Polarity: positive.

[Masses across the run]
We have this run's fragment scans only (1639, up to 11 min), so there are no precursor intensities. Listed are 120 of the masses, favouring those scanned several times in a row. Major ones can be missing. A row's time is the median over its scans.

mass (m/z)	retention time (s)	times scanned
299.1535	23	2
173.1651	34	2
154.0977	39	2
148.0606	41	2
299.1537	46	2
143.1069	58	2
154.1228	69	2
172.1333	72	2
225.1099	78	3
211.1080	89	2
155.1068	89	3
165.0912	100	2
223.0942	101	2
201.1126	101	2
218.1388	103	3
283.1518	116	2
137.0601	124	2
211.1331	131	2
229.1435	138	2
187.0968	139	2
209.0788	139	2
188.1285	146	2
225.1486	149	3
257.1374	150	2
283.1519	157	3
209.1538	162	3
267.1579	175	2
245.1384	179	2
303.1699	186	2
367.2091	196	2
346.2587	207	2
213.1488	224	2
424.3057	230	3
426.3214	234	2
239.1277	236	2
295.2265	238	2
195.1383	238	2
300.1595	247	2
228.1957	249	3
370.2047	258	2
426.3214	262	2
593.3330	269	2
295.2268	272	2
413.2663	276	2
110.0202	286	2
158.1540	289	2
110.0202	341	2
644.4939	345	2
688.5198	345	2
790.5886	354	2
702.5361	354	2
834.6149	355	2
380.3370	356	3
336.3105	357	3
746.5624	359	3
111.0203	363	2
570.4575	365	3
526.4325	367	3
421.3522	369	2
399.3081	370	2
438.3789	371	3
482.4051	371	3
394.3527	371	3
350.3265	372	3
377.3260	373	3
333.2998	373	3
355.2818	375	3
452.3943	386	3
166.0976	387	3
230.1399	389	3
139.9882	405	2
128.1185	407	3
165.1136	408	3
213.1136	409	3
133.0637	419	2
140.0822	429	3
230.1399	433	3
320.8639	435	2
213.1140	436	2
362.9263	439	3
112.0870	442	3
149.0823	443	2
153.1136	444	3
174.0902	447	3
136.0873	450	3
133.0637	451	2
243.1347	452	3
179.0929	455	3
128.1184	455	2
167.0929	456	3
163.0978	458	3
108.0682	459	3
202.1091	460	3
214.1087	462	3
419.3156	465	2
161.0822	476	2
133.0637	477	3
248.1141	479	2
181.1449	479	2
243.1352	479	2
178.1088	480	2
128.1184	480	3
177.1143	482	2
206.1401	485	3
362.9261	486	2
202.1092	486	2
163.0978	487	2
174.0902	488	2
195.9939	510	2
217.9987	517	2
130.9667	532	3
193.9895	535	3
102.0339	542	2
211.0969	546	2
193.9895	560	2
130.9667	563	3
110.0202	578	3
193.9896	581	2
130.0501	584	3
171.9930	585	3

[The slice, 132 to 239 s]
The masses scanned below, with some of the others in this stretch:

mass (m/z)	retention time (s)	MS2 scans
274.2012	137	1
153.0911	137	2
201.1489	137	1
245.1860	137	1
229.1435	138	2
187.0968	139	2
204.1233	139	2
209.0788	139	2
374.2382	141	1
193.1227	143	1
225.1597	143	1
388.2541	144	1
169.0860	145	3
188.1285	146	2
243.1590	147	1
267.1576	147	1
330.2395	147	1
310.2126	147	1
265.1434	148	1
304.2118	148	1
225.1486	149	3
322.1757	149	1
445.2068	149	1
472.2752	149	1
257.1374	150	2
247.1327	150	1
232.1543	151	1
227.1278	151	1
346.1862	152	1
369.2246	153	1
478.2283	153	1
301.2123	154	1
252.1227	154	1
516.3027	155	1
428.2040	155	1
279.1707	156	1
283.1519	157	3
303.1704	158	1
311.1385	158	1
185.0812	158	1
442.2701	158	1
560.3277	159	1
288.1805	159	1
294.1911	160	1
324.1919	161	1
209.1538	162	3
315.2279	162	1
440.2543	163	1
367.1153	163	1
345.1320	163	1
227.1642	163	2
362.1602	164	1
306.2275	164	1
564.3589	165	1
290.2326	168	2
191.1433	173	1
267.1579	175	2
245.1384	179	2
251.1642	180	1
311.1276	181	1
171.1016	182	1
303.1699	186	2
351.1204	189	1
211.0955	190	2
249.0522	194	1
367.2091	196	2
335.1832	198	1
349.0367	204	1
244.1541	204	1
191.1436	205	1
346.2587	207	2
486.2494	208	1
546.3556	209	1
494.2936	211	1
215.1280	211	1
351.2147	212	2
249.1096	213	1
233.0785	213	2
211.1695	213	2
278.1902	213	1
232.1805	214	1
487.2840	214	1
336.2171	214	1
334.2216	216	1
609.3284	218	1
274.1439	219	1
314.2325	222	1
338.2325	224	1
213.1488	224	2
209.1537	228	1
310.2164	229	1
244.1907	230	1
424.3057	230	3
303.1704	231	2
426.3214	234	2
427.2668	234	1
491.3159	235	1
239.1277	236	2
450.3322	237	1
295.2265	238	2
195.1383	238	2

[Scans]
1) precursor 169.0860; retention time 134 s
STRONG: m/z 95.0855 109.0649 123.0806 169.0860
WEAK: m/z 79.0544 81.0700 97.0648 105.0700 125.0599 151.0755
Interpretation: The ion is C9H13O3+. Confidence 1.00.
Peak assignments: 79.0544 = C6H7+ (loss of C3H6O3) | 81.0700 = C6H9+ (loss of C3H4O3) | 95.0855 = C7H11+ (loss of C2H2O3) | 97.0648 = C6H9O+ (loss of C3H4O2) | 105.0700 = C8H9+ (loss of CH2O2 + H2O) | 109.0649 = C7H9O+ (loss of C2H4O2) | 123.0806 = C8H11O+ (loss of CH2O2) | 125.0599 = C7H9O2+ (loss of C2H4O) | 151.0755 = C9H11O2+ (loss of H2O) | 169.0860 = C9H13O3+ precursor

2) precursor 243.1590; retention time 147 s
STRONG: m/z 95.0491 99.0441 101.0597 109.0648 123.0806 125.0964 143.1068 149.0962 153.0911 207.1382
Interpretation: Precursor ion composition C13H23O4+; no structure assigned.
Peak assignments: 95.0491 = C6H7O+ (loss of C7H16O3) | 99.0441 = C5H7O2+ (loss of C8H16O2) | 101.0597 = C5H9O2+ (loss of C8H14O2) | 109.0648 = C7H9O+ (loss of C6H14O3) | 123.0806 = C8H11O+ (loss of C5H12O3) | 125.0964 = C8H13O+ (loss of C5H10O3) | 143.1068 = C8H15O2+ (loss of C5H8O2) | 149.0962 = C10H13O+ | 153.0911 = C9H13O2+ (loss of C4H10O2) | 207.1382 = C13H19O2+ (loss of 2 H2O)

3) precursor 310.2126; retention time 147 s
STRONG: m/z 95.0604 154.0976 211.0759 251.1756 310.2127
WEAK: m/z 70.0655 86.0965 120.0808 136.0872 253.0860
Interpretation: Ion formula probably C16H28N3O3+. Confidence 0.55.
Peak assignments: 70.0655 = C4H8N+ | 86.0965 = C5H12N+ | 95.0604 = C5H7N2+ | 120.0808 = C8H10N+ (loss of C8H18N2O3) | 136.0872 = C7H10N3+ (loss of C9H18O3) | 154.0976 = C7H12N3O+ (loss of C9H16O2) | 251.1756 = C14H23N2O2+ (loss of C2H5NO) | 310.2127 = C16H28N3O3+ precursor

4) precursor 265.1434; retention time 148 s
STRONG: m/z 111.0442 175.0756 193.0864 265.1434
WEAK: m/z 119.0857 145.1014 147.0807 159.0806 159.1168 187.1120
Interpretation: The ion is C15H21O4+. Confidence 1.00.
Peak assignments: 111.0442 = C6H7O2+ (loss of C9H14O2) | 119.0857 = C9H11+ (loss of C6H10O4) | 145.1014 = C11H13+ (loss of C4H8O4) | 147.0807 = C10H11O+ (loss of C5H10O3) | 159.0806 = C11H11O+ (loss of C4H10O3) | 159.1168 = C12H15+ (loss of C3H6O4) | 175.0756 = C11H11O2+ (loss of C4H10O2) | 187.1120 = C13H15O+ (loss of C2H6O3) | 193.0864 = C11H13O3+ (loss of C4H8O) | 265.1434 = C15H21O4+ precursor

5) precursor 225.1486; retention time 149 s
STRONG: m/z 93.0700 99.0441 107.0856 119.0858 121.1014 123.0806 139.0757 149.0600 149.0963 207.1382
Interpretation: The ion is C13H21O3+. Confidence 1.00.
Peak assignments: 93.0700 = C7H9+ (loss of C6H12O3) | 99.0441 = C5H7O2+ (loss of C8H14O) | 107.0856 = C8H11+ (loss of C5H10O3) | 119.0858 = C9H11+ (loss of C4H10O3) | 121.1014 = C9H13+ (loss of C4H8O3) | 123.0806 = C8H11O+ (loss of C5H10O2) | 139.0757 = C8H11O2+ (loss of C5H10O) | 149.0963 = C10H13O+ (loss of C3H8O2) | 207.1382 = C13H19O2+ (loss of H2O)

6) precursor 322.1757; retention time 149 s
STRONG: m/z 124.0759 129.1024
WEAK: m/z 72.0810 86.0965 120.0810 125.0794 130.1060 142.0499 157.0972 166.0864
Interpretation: Likely formula C16H23N3O4 ([M+H]+, ion C16H24N3O4+). Confidence 0.98.
Peak assignments: 72.0810 = C4H10N+ | 86.0965 = C5H12N+ | 120.0810 = C8H10N+ | 124.0759 = C7H10NO+ (loss of C9H14N2O3) | 129.1024 = C6H13N2O+ (loss of C10H11NO3) | 142.0499 = C6H8NO3+ (loss of C10H16N2O) | 157.0972 = C7H13N2O2+ (loss of C9H11NO2) | 166.0864 = C9H12NO2+ (loss of C7H12N2O2)

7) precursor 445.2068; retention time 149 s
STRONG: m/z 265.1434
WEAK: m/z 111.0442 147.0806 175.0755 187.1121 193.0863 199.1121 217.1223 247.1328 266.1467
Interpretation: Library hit: O1CC2(C)CC(OC3OC(CO)C(O)C(O)C3O)CC1(C)C2(O)C=CC(C)=CC(=O)O; C21H32O10; [M+H]+. Isomers are not excluded.
Peak assignments: 111.0442 = C6H7O2+ | 147.0806 = C10H11O+ | 175.0755 = C11H11O2+ | 187.1121 = C13H15O+ | 193.0863 = C11H13O3+ | 199.1121 = C14H15O+ | 217.1223 = C14H17O2+ | 247.1328 = C15H19O3+ (loss of C6H14O7) | 265.1434 = C15H21O4+ (loss of C6H12O6)

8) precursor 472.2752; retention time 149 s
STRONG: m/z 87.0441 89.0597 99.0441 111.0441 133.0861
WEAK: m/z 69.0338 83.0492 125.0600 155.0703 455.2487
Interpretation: The ion is C20H42NO11+. Confidence 0.97.
Peak assignments: 69.0338 = C4H5O+ | 83.0492 = C5H7O+ | 87.0441 = C4H7O2+ | 89.0597 = C4H9O2+ | 99.0441 = C5H7O2+ | 111.0441 = C6H7O2+ | 125.0600 = C7H9O2+ | 133.0861 = C6H13O3+ | 155.0703 = C8H11O3+ | 455.2487 = C20H39O11+ (loss of NH3)

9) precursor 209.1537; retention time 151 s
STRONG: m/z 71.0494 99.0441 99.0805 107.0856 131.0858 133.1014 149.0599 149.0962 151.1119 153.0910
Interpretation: Formula only (level 4): ion C13H21O2+; adduct uncertain.
Peak assignments: 71.0494 = C4H7O+ (loss of C9H14O) | 99.0441 = C5H7O2+ (loss of C8H14) | 99.0805 = C6H11O+ (loss of C7H10O) | 107.0856 = C8H11+ (loss of C5H10O2) | 131.0858 = C10H11+ | 133.1014 = C10H13+ (loss of C3H8O2) | 149.0962 = C10H13O+ (loss of C3H8O) | 151.1119 = C10H15O+ (loss of C3H6O) | 153.0910 = C9H13O2+ (loss of C4H8)

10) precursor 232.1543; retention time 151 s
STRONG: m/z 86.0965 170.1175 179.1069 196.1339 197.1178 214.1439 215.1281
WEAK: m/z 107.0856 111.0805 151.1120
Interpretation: The ion is C11H22NO4+. Confidence 0.94.
Peak assignments: 86.0965 = C5H12N+ (loss of C6H10O4) | 107.0856 = C8H11+ | 111.0805 = C7H11O+ (loss of C4H11NO3) | 151.1120 = C10H15O+ | 170.1175 = C9H16NO2+ (loss of C2H6O2) | 179.1069 = C11H15O2+ (loss of 2 H2O + NH3) | 196.1339 = C11H18NO2+ (loss of 2 H2O) | 197.1178 = C11H17O3+ (loss of H2O + NH3) | 214.1439 = C11H20NO3+ (loss of H2O) | 215.1281 = C11H19O4+ (loss of NH3)

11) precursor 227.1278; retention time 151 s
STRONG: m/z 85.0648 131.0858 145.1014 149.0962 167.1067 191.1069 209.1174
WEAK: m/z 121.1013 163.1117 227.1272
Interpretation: [M+H]+ of C12H18O4. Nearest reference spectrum 12-hydroxyjasmonic acid, O=C(O)CC1CCC(=O)C1CC=CCCO; the fit is partial, so an isomer is as likely.
Peak assignments: 85.0648 = C5H9O+ (loss of C7H10O3) | 131.0858 = C10H11+ | 145.1014 = C11H13+ | 149.0962 = C10H13O+ (loss of C2H6O3) | 163.1117 = C11H15O+ (loss of CH2O2 + H2O) | 167.1067 = C10H15O2+ (loss of C2H4O2) | 191.1069 = C12H15O2+ (loss of 2 H2O) | 209.1174 = C12H17O3+ (loss of H2O) | 227.1272 = C12H19O4+ precursor

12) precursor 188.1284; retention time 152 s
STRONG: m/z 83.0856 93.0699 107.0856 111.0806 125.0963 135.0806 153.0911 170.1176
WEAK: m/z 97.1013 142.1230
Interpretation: The ion is C9H18NO3+. Confidence 1.00.
Peak assignments: 83.0856 = C6H11+ (loss of C3H7NO3) | 93.0699 = C7H9+ | 97.1013 = C7H13+ (loss of C2H5NO3) | 107.0856 = C8H11+ | 111.0806 = C7H11O+ (loss of C2H7NO2) | 125.0963 = C8H13O+ (loss of CH5NO2) | 135.0806 = C9H11O+ (loss of 2 H2O + NH3) | 153.0911 = C9H13O2+ (loss of H2O + NH3) | 170.1176 = C9H16NO2+ (loss of H2O)

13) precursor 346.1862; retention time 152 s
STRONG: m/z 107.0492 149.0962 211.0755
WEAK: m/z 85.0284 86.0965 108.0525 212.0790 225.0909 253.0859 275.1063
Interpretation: Likely formula C16H24O7 ([M+NH4]+, ion C16H28NO7+). Confidence 0.98.
Candidates for C16H24O7 [M+NH4]+, with the chance of each: Rhododendrin, CC(CCc1ccc(O)cc1)OC1OC(CO)C(O)C(O)C1O: 0.46 | CC(O)CCc1ccc(OC2OC(CO)C(O)C(O)C2O)cc1: 0.17 | something else: 0.37
Peak assignments: 85.0284 = C4H5O2+ | 107.0492 = C7H7O+ | 149.0962 = C10H13O+ (loss of C6H15NO6)

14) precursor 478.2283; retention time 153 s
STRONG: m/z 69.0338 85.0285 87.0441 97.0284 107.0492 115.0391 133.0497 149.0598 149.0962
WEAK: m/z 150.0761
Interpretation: Level 2: C21H32O11 | [M+NH4]+ | CC(CCc1ccc(O)cc1)OC1OC(COC2OCC(O)(CO)C2O)C(O)C(O)C1O No standard was run, so an isomer is possible.
Peak assignments: 69.0338 = C4H5O+ | 85.0285 = C4H5O2+ | 87.0441 = C4H7O2+ | 97.0284 = C5H5O2+ | 107.0492 = C7H7O+ | 115.0391 = C5H7O3+ | 133.0497 = C5H9O4+ | 149.0598 = C9H9O2+ | 149.0962 = C10H13O+ | 150.0761 = C5H12NO4+

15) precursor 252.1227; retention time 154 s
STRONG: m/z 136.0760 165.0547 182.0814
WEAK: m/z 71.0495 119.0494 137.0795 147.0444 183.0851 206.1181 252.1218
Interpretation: Formula C13H17NO4, ion [M+H]+. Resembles Tyr-C4:0 (CCCC(=O)NC(Cc1ccc(O)cc1)C(=O)O) but not peak for peak; possibly an isomer.
Peak assignments: 71.0495 = C4H7O+ (loss of C9H11NO3) | 119.0494 = C8H7O+ (loss of C5H11NO3) | 136.0760 = C8H10NO+ (loss of C5H8O3) | 147.0444 = C9H7O2+ (loss of C4H11NO2) | 165.0547 = C9H9O3+ (loss of C4H9NO) | 182.0814 = C9H12NO3+ (loss of C4H6O) | 206.1181 = C12H16NO2+ (loss of CH2O2) | 252.1218 = C13H18NO4+ precursor

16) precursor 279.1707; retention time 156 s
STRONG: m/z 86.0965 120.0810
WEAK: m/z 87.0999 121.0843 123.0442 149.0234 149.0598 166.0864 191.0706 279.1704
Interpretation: Formula C15H22N2O3, ion [M+H]+. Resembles H-Leu-Phe-OH (CC(C)CC(N)C(=O)NC(Cc1ccccc1)C(=O)O) but not peak for peak; possibly an isomer.
Peak assignments: 86.0965 = C5H12N+ (loss of C10H11NO3) | 120.0810 = C8H10N+ (loss of C7H13NO3) | 149.0234 = C8H5O3+ (loss of C7H18N2) | 166.0864 = C9H12NO2+ (loss of C6H11NO) | 279.1704 = C15H23N2O3+ precursor

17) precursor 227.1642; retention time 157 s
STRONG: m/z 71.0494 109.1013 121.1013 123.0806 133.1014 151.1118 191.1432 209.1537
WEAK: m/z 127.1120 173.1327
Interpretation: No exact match. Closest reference: 7-methylidene-10-oxo-4-propan-2-ylundec-5-enoic acid, C=C(C=CC(CCC(=O)O)C(C)C)CCC(C)=O ([M+H]+ 253.1798), shifted by -26.0157 (-C2H2). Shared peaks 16, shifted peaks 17. Ion C13H23O3+, neutral C13H22O3. The link is tentative.
Peak assignments: 71.0494 = C4H7O+ (loss of C9H16O2) | 109.1013 = C8H13+ (loss of C5H10O3) | 121.1013 = C9H13+ (loss of C4H10O3) | 123.0806 = C8H11O+ (loss of C5H12O2) | 127.1120 = C8H15O+ (loss of C5H8O2) | 133.1014 = C10H13+ | 151.1118 = C10H15O+ (loss of C3H8O2) | 173.1327 = C13H17+ (loss of 3 H2O) | 191.1432 = C13H19O+ (loss of 2 H2O) | 209.1537 = C13H21O2+ (loss of H2O)

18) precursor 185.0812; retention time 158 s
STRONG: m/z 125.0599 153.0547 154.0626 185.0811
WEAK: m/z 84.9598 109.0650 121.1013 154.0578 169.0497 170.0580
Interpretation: Likely formula C9H12O4 ([M+H]+, ion C9H13O4+). Confidence 0.95.
Candidates for C9H12O4 [M+H]+, with the chance of each: 3,4,5-Trimethoxyphenol, COc1cc(O)cc(OC)c1OC: 0.27 | 2,4,5-trimethoxyphenol, COc1cc(OC)c(OC)cc1O: 0.14 | 2,4,6-Trimethoxyphenol, COc1cc(OC)c(O)c(OC)c1: 0.03 | something else: 0.56
Peak assignments: 109.0650 = C7H9O+ (loss of C2H4O3) | 125.0599 = C7H9O2+ (loss of C2H4O2) | 153.0547 = C8H9O3+ (loss of CH4O) | 154.0626 = C8H10O3+• | 169.0497 = C8H9O4+ (loss of CH4) | 185.0811 = C9H13O4+ precursor

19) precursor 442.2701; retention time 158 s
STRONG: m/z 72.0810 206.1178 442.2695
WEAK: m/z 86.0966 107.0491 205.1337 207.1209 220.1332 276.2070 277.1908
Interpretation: Likely formula C25H35N3O4 ([M+H]+, ion C25H36N3O4+). Confidence 0.95.
Candidates for C25H35N3O4 [M+H]+, with the chance of each: NCCCCN(CCCNC(=O)CCc1ccc(O)cc1)C(=O)CCc1ccc(O)cc1 (in silico): 0.17 | O=C(CCc1ccc(O)cc1)NCCCCNCCCNC(=O)CCc1ccc(O)cc1 (in silico): 0.03 | something else: 0.80
Peak assignments: 72.0810 = C4H10N+ | 86.0966 = C5H12N+ | 107.0491 = C7H7O+ | 205.1337 = C12H17N2O+ | 206.1178 = C12H16NO2+ | 220.1332 = C13H18NO2+ | 276.2070 = C16H26N3O+ (loss of C9H10O3) | 277.1908 = C16H25N2O2+ (loss of C9H11NO2) | 442.2695 = C25H36N3O4+ precursor

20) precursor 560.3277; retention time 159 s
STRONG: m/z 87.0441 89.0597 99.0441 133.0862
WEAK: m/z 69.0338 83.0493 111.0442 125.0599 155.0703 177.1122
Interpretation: Likely formula C24H46O13 ([M+NH4]+, ion C24H50NO13+). Confidence 0.98.
Peak assignments: 69.0338 = C4H5O+ | 83.0493 = C5H7O+ | 87.0441 = C4H7O2+ | 89.0597 = C4H9O2+ | 99.0441 = C5H7O2+ | 111.0442 = C6H7O2+ | 125.0599 = C7H9O2+ | 133.0862 = C6H13O3+ | 155.0703 = C8H11O3+ | 177.1122 = C8H17O4+

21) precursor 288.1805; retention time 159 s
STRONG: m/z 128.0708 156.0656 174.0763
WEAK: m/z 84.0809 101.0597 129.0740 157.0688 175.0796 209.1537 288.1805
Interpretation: Likely formula C14H25NO5 ([M+H]+, ion C14H26NO5+). Confidence 0.89. Class: Carboxylic acids and derivatives.
Peak assignments: 84.0809 = C5H10N+ | 101.0597 = C5H9O2+ (loss of C9H17NO3) | 128.0708 = C6H10NO2+ (loss of C8H16O3) | 156.0656 = C7H10NO3+ (loss of C7H16O2) | 174.0763 = C7H12NO4+ (loss of C7H14O) | 209.1537 = C13H21O2+ (loss of CH5NO3) | 288.1805 = C14H26NO5+ precursor

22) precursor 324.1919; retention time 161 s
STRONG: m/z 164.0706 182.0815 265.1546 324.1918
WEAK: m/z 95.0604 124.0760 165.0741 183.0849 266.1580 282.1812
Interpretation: Ion formula probably C16H26N3O4+. Confidence 0.82.
Peak assignments: 95.0604 = C5H7N2+ | 124.0760 = C7H10NO+ | 164.0706 = C9H10NO2+ (loss of C7H16N2O2) | 182.0815 = C9H12NO3+ (loss of C7H14N2O) | 265.1546 = C14H21N2O3+ (loss of C2H5NO) | 282.1812 = C14H24N3O3+ (loss of C2H2O) | 324.1918 = C16H26N3O4+ precursor

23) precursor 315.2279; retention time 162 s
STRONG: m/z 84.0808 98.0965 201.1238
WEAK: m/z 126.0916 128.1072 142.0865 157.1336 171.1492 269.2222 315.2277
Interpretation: The ion is C16H31N2O4+. Confidence 0.95. Class: Carboxylic acids and derivatives.
Peak assignments: 84.0808 = C5H10N+ | 98.0965 = C6H12N+ | 126.0916 = C7H12NO+ (loss of C9H19NO3) | 128.1072 = C7H14NO+ (loss of C9H17NO3) | 142.0865 = C7H12NO2+ (loss of C9H19NO2) | 157.1336 = C8H17N2O+ (loss of C8H14O3) | 171.1492 = C9H19N2O+ (loss of C7H12O3) | 201.1238 = C9H17N2O3+ (loss of C7H14O) | 269.2222 = C15H29N2O2+ (loss of CH2O2) | 315.2277 = C16H31N2O4+ precursor

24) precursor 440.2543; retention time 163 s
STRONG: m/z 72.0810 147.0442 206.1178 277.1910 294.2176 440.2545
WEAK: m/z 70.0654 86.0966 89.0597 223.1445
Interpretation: Likely formula C25H33N3O4 ([M+H]+, ion C25H34N3O4+). Confidence 0.90.
Candidates for C25H33N3O4 [M+H]+, with the chance of each: O=C(C=Cc1ccc(O)cc1)NCCCCNCCCNC(=O)CCc1ccc(O)cc1 (in silico): 0.06 | NCCCCN(CCCNC(=O)CCc1ccc(O)cc1)C(=O)C=Cc1ccc(O)cc1 (in silico): 0.04 | something else: 0.90
Peak assignments: 70.0654 = C4H8N+ | 72.0810 = C4H10N+ | 86.0966 = C5H12N+ | 147.0442 = C9H7O2+ | 206.1178 = C12H16NO2+ | 223.1445 = C12H19N2O2+ | 277.1910 = C16H25N2O2+ (loss of C9H9NO2) | 294.2176 = C16H28N3O2+ (loss of C9H6O2) | 440.2545 = C25H34N3O4+ precursor

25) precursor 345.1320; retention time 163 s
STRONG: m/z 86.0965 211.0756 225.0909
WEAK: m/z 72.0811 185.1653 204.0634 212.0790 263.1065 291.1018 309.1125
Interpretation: Small ions: 86.0965 C5H12N+, 72.0811 C4H10N+. Possible markers: 86.0965 (leucine or isoleucine immonium). No formula scored well. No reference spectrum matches.

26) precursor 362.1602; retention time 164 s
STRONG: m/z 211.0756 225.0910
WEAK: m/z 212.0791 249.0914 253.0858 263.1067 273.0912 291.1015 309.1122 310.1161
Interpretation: Likely formula C19H20O6 ([M+NH4]+, ion C19H24NO6+). Confidence 0.94.
Candidates for C19H20O6 [M+NH4]+, with the chance of each: carpinontriol B, O=C1CCc2ccc(O)c(c2)-c2cc(ccc2O)CC(O)C(O)C1O: 0.18 | Carpinontriol A, O=C1CC(O)C(O)Cc2ccc(O)c(c2)-c2cc(ccc2O)CC1O: 0.08 | O=C1CC(O)Cc2ccc(O)c(c2)-c2cc(ccc2O)CC(O)C1O: 0.08 | something else: 0.66
Peak assignments: 211.0756 = C14H11O2+ (loss of C5H13NO4) | 225.0910 = C15H13O2+ (loss of C4H11NO4) | 249.0914 = C17H13O2+ | 253.0858 = C16H13O3+ | 263.1067 = C18H15O2+ | 273.0912 = C19H13O2+ | 291.1015 = C19H15O3+ | 309.1122 = C19H17O4+ (loss of 2 H2O + NH3)

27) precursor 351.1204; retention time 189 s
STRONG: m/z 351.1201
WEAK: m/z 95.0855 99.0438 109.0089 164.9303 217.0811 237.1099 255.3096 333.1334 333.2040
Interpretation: The ion is C19H20NaO5+. Another ion of the same compound would help confirm this.

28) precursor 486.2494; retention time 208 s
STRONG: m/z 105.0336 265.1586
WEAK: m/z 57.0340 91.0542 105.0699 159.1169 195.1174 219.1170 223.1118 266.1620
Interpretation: Small ions: 159.1169 C12H15+, 105.0699 C8H9+, 91.0542 C7H7+, 57.0340 C3H5O+. No formula scored well. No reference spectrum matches.

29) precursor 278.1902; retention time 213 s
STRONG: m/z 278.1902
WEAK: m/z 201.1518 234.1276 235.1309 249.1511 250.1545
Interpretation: The ion is C20H24N+. Confidence 1.00.
Peak assignments: 234.1276 = C17H16N+ (loss of C3H8) | 249.1511 = C18H19N+• | 278.1902 = C20H24N+ precursor

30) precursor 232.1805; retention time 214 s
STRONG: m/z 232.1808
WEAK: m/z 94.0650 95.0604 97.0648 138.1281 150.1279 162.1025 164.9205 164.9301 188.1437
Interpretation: The ion is C14H22N3+. Confidence 0.91.
Peak assignments: 94.0650 = C6H8N+ (loss of C8H14N2) | 95.0604 = C5H7N2+ (loss of C9H15N) | 138.1281 = C9H16N+ (loss of C5H6N2) | 150.1279 = C10H16N+ (loss of C4H6N2) | 162.1025 = C9H12N3+ (loss of C5H10) | 188.1437 = C13H18N+ (loss of CH4N2) | 232.1808 = C14H22N3+ precursor

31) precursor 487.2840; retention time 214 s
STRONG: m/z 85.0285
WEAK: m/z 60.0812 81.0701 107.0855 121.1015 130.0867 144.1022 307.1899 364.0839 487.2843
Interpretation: Candidate ion formulas, none certain: C24H43N2O6S+ 0.65. Under C24H43N2O6S+: fragment formulas: 307.1899 C18H27O4+, 144.1022 C7H14NO2+, 130.0867 C6H12NO2+, 121.1015 C9H13+, 107.0855 C8H11+, 85.0285 C4H5O2+, 81.0701 C6H9+, 60.0812 C3H10N+. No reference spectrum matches.

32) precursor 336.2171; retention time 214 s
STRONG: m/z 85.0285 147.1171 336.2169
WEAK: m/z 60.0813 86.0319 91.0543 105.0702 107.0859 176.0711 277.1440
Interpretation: Tentatively the lipid CAR 12:4 (C19H29NO4, [M+H]+). Confidence 0.63.
Peak assignments: 60.0813 = C3H10N+ | 85.0285 = C4H5O2+ | 91.0543 = C7H7+ | 105.0702 = C8H9+ | 107.0859 = C8H11+ | 147.1171 = C11H15+ (loss of C8H15NO4) | 176.0711 = C10H10NO2+ (loss of C9H20O2) | 277.1440 = C16H21O4+ (loss of C3H9N) | 336.2169 = C19H30NO4+ precursor

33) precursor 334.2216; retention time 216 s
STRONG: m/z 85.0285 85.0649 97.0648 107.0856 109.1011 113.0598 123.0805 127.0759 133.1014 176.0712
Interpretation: [M+H]+ of CAR 9:0;O2, C16H31NO6 (rule-based lipid annotation). The places of the oxygens and of any double bond are not determined.
Peak assignments: 85.0285 = C4H5O2+ | 85.0649 = C5H9O+ | 97.0648 = C6H9O+ | 107.0856 = C8H11+ | 109.1011 = C8H13+ | 113.0598 = C6H9O2+ | 123.0805 = C8H11O+ | 127.0759 = C7H11O2+ | 133.1014 = C10H13+ | 176.0712 = C10H10NO2+

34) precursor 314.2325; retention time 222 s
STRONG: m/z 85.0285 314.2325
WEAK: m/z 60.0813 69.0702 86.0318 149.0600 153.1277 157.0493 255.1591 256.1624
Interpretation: [M+H]+ of CAR 10:1, C17H31NO4 (rule-based lipid annotation).
Peak assignments: 60.0813 = C3H10N+ | 69.0702 = C5H9+ | 85.0285 = C4H5O2+ | 149.0600 = C9H9O2+ | 153.1277 = C10H17O+ (loss of C7H15NO3) | 157.0493 = C7H9O4+ (loss of C10H23N) | 255.1591 = C14H23O4+ (loss of C3H9N) | 314.2325 = C17H32NO4+ precursor

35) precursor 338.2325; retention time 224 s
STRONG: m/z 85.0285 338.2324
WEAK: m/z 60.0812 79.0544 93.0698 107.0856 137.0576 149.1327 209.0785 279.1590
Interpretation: Fragments are those of a acylcarnitine. Mass fits CAR 12:3, C19H31NO4, as [M+H]+. The chain is known only by its carbons and double bonds.
Peak assignments: 60.0812 = C3H10N+ | 79.0544 = C6H7+ | 85.0285 = C4H5O2+ | 93.0698 = C7H9+ | 107.0856 = C8H11+ | 149.1327 = C11H17+ (loss of C8H15NO4) | 279.1590 = C16H23O4+ (loss of C3H9N) | 338.2324 = C19H32NO4+ precursor

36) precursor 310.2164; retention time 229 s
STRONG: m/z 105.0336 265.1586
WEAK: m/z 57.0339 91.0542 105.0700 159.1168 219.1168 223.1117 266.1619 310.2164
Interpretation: The ion is C21H28NO+. Confidence 1.00. Class: Benzene and substituted derivatives.
Peak assignments: 57.0339 = C3H5O+ | 91.0542 = C7H7+ | 105.0336 = C7H5O+ | 105.0700 = C8H9+ | 159.1168 = C12H15+ (loss of C9H13NO) | 223.1117 = C16H15O+ (loss of C5H13N) | 265.1586 = C19H21O+ (loss of C2H7N) | 310.2164 = C21H28NO+ precursor

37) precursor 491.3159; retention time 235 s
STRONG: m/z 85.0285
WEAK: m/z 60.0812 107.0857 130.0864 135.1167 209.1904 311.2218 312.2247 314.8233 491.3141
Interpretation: Small ions: 135.1167 C10H15+, 130.0864 C6H12NO2+, 107.0857 C8H11+, 85.0285 C4H5O2+, 60.0812 C3H10N+. Possible markers: 85.0285 (the acylcarnitine marker). No formula scored well. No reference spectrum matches.

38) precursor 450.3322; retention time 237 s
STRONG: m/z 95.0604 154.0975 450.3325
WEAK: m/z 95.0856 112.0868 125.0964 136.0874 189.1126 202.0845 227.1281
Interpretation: Small ions: 154.0975 C7H12N3O+, 136.0874 C7H10N3+, 125.0964 C8H13O+, 112.0868 C5H10N3+, 95.0856 C7H11+, 95.0604 C5H7N2+. Candidate ion formulas, none certain: C25H44N3O4+ 0.38. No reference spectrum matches.

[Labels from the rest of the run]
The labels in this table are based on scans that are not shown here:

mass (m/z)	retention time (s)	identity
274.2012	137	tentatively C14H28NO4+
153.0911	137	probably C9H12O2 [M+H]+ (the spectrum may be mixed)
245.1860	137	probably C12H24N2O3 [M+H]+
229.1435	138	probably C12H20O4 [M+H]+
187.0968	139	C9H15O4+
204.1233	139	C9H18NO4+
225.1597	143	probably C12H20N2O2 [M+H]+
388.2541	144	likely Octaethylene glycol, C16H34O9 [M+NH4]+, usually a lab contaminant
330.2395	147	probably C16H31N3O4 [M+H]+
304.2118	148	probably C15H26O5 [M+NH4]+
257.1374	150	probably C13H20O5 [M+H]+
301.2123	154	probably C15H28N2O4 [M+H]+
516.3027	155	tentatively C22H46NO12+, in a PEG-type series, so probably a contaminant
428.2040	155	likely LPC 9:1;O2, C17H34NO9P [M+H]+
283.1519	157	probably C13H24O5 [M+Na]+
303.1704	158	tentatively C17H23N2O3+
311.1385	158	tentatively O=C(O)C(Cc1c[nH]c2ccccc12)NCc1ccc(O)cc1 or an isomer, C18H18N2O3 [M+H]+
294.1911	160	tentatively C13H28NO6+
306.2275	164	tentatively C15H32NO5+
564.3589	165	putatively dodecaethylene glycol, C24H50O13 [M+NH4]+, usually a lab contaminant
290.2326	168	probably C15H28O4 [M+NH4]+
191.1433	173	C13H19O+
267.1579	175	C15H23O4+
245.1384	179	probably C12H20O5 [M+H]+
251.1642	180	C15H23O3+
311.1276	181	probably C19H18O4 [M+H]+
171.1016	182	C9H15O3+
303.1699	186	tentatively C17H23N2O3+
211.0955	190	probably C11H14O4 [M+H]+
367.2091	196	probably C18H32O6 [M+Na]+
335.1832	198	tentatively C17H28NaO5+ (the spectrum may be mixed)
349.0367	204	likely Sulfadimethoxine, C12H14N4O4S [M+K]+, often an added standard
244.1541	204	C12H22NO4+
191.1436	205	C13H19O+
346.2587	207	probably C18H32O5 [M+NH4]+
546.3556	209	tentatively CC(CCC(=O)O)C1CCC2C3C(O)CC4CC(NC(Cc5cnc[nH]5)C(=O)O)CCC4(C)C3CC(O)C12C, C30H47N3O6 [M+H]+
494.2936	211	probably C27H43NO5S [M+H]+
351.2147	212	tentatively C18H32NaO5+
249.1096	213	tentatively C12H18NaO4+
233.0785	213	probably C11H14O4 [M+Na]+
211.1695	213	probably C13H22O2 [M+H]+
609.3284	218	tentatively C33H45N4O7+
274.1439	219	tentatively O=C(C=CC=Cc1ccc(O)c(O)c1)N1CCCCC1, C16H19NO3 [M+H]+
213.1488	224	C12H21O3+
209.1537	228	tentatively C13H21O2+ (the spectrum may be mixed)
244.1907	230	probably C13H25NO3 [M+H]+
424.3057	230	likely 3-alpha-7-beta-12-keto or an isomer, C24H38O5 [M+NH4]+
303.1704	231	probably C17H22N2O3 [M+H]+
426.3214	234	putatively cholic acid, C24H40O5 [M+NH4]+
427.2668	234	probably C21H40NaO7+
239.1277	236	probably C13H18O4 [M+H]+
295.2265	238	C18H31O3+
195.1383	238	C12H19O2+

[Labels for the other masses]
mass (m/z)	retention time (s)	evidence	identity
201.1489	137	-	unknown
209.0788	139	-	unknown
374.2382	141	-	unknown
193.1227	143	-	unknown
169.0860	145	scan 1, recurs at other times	C9H13O3+ (perhaps background, or a peak's tail)
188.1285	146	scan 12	C9H18NO3+
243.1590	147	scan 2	C13H23O4+
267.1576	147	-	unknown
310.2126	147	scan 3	tentatively C16H28N3O3+
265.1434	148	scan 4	C15H21O4+
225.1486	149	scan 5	C13H21O3+
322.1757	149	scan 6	probably C16H23N3O4 [M+H]+
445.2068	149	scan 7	putatively CC(C=CC1(O)C2(C)COC1(C)CC(OC1OC(CO)C(O)C(O)C1O)C2)=CC(=O)O or an isomer, C21H32O10 [M+H]+
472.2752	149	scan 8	C20H42NO11+, in a PEG-type series, so probably a contaminant
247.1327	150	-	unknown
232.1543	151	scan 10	C11H22NO4+
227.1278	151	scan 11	tentatively 12-hydroxyjasmonic acid or an isomer, C12H18O4 [M+H]+
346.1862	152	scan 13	probably C16H24O7 [M+NH4]+
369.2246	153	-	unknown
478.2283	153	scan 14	putatively CC(CCc1ccc(O)cc1)OC1OC(COC2OCC(O)(CO)C2O)C(O)C(O)C1O or an isomer, C21H32O11 [M+NH4]+
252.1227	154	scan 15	tentatively Tyr-C4:0 or an isomer, C13H17NO4 [M+H]+
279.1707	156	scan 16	tentatively H-Leu-Phe-OH or an isomer, C15H22N2O3 [M+H]+
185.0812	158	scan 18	probably C9H12O4 [M+H]+
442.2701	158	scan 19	probably C25H35N3O4 [M+H]+
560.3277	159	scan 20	probably C24H46O13 [M+NH4]+, in a PEG-type series, so probably a contaminant
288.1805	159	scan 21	probably C14H25NO5 [M+H]+
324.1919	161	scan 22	tentatively C16H26N3O4+
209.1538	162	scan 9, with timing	probably [M+H-H2O]+ of the molecule that gives 227.1642 (C13H22O3)
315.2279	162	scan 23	C16H31N2O4+
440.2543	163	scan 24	probably C25H33N3O4 [M+H]+
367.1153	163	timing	probably [M+Na]+ of the molecule that gives 362.1602 (C19H20O6)
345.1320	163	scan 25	unknown
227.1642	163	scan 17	probably C13H22O3 [M+H]+
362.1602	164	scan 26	probably C19H20O6 [M+NH4]+
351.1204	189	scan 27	probably C19H20NaO5+
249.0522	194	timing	probably [M+K]+ of the molecule that gives 211.0955 (C11H14O4)
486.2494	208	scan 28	unknown
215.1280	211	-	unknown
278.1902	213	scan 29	C20H24N+
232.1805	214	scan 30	C14H22N3+
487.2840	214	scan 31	unknown
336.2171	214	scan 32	tentatively CAR 12:4, C19H29NO4 [M+H]+
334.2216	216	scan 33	CAR 9:0;O2, C16H31NO6 [M+H]+
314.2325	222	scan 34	CAR 10:1, C17H31NO4 [M+H]+
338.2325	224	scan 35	CAR 12:3, C19H31NO4 [M+H]+
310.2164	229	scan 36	C21H28NO+
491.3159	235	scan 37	unknown
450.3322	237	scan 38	unknown

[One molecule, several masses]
- At 163 s, 2 masses probably come from one molecule, C13H22O3: 227.1642 [M+H]+ and 209.1538 [M+H-H2O]+.
- At 164 s, 2 masses probably come from one molecule, C19H20O6: 362.1602 [M+NH4]+ and 367.1153 [M+Na]+.
- At 190 s, 2 masses probably come from one molecule, C11H14O4: 211.0955 [M+H]+ and 249.0522 [M+K]+.